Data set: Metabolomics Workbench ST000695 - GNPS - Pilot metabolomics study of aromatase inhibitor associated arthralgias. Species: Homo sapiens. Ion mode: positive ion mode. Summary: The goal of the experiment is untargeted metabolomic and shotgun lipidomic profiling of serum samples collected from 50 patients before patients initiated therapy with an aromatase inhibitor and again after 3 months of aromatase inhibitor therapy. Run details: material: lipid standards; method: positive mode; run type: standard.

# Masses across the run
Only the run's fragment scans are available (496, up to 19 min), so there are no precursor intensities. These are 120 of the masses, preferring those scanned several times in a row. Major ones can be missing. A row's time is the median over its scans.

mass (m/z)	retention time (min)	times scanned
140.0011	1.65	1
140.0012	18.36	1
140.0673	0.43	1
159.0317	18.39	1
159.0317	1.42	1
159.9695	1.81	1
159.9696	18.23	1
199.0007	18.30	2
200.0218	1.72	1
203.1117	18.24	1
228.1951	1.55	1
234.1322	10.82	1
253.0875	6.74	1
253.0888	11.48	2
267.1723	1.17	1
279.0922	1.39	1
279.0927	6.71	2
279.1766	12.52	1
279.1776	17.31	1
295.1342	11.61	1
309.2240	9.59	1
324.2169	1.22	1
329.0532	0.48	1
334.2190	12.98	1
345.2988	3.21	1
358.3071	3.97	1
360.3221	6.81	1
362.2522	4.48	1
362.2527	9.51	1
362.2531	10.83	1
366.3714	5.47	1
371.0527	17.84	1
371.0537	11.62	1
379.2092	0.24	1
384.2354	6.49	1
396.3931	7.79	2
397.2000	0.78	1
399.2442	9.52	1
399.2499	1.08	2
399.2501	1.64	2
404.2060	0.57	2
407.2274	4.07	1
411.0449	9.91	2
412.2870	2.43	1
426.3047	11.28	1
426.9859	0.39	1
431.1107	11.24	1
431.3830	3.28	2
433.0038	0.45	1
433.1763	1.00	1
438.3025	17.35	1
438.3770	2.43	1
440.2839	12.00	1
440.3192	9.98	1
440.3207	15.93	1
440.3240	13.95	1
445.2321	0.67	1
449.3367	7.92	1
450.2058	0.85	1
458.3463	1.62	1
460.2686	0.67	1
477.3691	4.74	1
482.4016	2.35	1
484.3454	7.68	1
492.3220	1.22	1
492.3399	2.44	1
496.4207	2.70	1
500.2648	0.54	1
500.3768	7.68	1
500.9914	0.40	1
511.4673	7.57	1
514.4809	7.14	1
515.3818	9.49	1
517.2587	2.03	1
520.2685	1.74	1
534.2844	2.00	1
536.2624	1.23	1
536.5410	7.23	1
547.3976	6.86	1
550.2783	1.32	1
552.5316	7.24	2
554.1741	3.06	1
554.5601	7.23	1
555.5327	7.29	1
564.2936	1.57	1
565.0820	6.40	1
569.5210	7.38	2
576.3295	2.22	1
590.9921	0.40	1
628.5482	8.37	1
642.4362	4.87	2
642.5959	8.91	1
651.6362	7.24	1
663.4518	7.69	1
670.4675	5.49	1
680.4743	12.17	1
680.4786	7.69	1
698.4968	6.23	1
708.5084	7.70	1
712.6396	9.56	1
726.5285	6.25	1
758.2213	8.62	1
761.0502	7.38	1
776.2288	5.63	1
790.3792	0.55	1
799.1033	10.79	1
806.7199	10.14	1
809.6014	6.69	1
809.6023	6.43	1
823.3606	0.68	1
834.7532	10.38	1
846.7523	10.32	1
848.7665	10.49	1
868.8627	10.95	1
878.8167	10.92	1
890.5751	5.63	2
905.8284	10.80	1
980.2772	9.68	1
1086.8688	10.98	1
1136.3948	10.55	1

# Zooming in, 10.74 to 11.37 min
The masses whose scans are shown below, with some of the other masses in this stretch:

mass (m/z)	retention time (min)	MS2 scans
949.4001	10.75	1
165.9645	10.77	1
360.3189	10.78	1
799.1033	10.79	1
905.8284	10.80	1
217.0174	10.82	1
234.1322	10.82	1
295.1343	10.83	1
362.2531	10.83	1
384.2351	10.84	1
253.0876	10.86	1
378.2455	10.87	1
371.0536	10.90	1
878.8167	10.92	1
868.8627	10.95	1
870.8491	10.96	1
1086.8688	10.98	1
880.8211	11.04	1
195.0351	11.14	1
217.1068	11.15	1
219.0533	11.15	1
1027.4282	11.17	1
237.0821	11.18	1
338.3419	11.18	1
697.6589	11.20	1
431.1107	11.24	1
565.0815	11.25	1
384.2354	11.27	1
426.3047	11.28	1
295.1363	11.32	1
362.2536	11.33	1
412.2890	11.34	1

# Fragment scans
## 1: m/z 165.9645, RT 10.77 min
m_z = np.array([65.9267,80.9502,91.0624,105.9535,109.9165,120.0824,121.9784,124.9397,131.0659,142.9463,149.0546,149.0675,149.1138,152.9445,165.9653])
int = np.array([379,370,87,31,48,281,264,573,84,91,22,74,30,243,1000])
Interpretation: Likely inorganic or metal-containing ion. (p = 0.80)

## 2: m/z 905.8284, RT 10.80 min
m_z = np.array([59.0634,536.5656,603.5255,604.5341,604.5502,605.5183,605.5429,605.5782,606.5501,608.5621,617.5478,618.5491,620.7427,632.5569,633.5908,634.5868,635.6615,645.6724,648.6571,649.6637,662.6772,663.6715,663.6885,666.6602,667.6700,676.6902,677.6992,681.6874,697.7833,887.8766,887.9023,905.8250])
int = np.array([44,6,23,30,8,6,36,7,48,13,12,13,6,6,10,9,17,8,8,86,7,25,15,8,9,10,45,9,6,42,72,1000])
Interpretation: Ion formula probably C57H110NO6+. The selected precursor is its M+1 isotope peak.

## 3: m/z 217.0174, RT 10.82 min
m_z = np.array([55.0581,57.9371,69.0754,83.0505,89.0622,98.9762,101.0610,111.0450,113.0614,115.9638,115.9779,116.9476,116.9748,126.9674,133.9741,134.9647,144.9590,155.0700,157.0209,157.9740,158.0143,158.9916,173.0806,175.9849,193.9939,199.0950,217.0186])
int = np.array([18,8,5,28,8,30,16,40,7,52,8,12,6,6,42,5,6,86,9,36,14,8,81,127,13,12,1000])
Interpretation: Fragments with one fitting formula: 111.0450 C6H7O2+, 83.0505 C5H7O+. No confident formula. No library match.

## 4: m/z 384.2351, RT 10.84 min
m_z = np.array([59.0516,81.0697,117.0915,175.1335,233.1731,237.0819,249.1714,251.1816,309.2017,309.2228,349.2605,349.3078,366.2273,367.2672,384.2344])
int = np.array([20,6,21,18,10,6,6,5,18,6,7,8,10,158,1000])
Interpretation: Ion formula C18H35NNaO6+; adduct and structure open. Another ion of the same compound would help confirm this.

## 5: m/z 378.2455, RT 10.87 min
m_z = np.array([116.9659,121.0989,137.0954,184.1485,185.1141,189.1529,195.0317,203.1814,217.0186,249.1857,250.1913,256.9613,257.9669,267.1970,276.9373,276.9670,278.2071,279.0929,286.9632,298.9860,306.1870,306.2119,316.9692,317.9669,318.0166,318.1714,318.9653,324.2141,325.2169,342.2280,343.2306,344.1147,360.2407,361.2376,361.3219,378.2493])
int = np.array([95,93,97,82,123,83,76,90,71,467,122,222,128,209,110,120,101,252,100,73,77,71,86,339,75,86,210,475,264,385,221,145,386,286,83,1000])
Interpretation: Likely formula C18H35NO7 ([M+H]+, ion C18H36NO7+).

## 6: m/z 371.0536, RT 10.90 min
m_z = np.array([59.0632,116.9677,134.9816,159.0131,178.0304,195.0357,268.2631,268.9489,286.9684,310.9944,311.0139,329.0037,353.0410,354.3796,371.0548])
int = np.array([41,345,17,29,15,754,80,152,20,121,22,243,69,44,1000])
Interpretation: Likely metal adduct ion. (p = 0.78)

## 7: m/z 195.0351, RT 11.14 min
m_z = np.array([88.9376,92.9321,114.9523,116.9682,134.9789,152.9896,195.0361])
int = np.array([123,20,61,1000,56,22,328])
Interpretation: Likely inorganic or metal-containing ion. (p = 0.80)

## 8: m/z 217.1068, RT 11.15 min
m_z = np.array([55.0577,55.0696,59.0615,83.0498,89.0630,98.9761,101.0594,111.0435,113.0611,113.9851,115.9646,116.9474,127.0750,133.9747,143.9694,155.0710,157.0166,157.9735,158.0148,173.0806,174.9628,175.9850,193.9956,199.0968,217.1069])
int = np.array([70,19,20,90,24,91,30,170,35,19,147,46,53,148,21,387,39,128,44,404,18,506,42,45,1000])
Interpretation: Ion formula C10H17O5+; adduct and structure open. (p = 0.93).
Annotated peaks: 217.1069: C10H17O5+ (precursor); 199.0968: C10H15O4+ (H2O lost); 173.0806: C8H13O4+ (C2H4O lost); 155.0710: C8H11O3+ (C2H6O2 lost); 127.0750: C7H11O2+ (C3H6O3 lost); 113.0611: C6H9O2+; 111.0435: C6H7O2+; 101.0594: C5H9O2+; 83.0498: C5H7O+

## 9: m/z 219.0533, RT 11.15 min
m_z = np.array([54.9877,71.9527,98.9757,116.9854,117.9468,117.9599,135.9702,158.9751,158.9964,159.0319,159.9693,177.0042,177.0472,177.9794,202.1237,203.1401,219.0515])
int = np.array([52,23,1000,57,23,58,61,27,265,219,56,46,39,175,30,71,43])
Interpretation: Likely metal adduct ion. (p = 0.60)

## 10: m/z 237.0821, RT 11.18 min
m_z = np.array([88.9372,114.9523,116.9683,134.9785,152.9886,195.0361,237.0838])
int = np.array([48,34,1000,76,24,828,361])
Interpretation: Likely inorganic or metal-containing ion. (p = 0.93)

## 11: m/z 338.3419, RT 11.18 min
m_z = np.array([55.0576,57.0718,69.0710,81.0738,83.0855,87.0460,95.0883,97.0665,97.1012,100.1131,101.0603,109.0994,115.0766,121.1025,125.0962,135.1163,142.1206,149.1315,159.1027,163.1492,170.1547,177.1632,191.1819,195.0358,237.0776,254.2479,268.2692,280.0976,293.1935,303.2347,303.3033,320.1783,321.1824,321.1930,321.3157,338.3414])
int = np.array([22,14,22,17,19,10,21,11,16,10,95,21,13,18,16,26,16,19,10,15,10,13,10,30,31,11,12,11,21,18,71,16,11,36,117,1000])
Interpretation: Ion formula C22H44NO+; adduct and structure open.

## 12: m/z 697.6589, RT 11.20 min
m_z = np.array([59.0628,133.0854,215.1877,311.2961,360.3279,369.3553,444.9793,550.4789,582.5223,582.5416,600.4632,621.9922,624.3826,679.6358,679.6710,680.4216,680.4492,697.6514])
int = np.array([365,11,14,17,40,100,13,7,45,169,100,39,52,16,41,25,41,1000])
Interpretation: Ion formula C44H86N2NaO2+; adduct and structure open. Another ion of the same compound would help confirm this.

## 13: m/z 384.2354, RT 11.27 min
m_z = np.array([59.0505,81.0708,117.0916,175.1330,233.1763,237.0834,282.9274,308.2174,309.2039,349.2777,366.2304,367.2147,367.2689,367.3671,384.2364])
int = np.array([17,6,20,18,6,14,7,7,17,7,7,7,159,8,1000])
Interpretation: Ion formula C18H35NNaO6+; adduct and structure open. Another ion of the same compound would help confirm this.

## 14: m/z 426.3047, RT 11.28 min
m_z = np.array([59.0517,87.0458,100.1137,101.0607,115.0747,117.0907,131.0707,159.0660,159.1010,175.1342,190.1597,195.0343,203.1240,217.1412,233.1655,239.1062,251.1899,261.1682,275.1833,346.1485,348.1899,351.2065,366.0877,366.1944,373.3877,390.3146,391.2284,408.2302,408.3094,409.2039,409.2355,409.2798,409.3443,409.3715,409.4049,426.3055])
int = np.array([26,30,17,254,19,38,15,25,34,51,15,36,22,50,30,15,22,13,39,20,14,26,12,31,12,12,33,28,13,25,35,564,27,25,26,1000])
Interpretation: Ion formula probably C20H44NO8+. This spectrum alone may not be enough to confirm it. (p = 0.54).
Annotated peaks: 426.3055: C20H44NO8+ (precursor); 409.2798: C20H41O8+ (NH3 lost); 175.1342: C9H19O3+; 159.1010: C8H15O3+; 159.0660: C7H11O4+; 117.0907: C6H13O2+; 101.0607: C5H9O2+

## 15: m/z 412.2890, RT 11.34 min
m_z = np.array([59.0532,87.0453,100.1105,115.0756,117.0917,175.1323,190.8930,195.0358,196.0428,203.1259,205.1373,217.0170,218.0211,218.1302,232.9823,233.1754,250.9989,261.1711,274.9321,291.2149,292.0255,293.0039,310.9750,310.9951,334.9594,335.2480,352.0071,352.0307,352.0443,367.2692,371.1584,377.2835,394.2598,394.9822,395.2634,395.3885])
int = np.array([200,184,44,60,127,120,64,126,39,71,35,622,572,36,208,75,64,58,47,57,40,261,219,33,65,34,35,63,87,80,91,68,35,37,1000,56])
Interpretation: Neutral losses: NH3 to 395.2634. Fragments with one fitting formula: 87.0453 C4H7O2+. No confident formula. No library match.

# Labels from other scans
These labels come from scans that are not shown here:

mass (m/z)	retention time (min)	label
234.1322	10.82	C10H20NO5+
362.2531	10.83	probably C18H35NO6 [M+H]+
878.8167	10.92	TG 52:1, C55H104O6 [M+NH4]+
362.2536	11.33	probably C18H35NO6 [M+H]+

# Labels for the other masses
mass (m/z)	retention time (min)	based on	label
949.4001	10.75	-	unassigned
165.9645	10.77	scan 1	probably an inorganic or metal-containing ion
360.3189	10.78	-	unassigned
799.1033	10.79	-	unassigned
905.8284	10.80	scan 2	perhaps an isotope peak of C57H110NO6+
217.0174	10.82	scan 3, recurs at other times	unassigned (perhaps background, or a peak's tail)
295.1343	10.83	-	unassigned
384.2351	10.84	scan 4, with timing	probably [M+Na]+ of the molecule that gives 362.2531 (C18H35NO6)
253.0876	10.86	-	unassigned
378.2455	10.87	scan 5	probably C18H35NO7 [M+H]+
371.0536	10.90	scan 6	probably a metal adduct ion
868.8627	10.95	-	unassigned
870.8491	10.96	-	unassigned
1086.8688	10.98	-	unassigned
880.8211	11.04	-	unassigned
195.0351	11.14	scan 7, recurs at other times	probably an inorganic or metal-containing ion (perhaps background, or a peak's tail)
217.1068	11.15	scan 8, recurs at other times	C10H17O5+ (perhaps background, or a peak's tail)
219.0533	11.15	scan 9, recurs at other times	probably a metal adduct ion (perhaps background, or a peak's tail)
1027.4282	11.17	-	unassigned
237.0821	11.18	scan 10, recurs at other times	probably an inorganic or metal-containing ion (perhaps background, or a peak's tail)
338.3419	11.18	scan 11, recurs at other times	probably C22H44NO+ (perhaps background, or a peak's tail)
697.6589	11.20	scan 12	probably C44H86N2NaO2+
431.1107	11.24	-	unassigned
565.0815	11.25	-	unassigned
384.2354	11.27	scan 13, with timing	probably [M+Na]+ of the molecule that gives 362.2536 (C18H35NO6)
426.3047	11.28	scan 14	tentatively C20H44NO8+
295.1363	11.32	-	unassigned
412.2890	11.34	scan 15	unassigned

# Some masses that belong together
- At 10.83 min, 2 masses probably come from one molecule, C18H35NO6: 362.2531 [M+H]+ and 384.2351 [M+Na]+.
- At 11.33 min, 2 masses probably come from one molecule, C18H35NO6: 362.2536 [M+H]+ and 384.2354 [M+Na]+.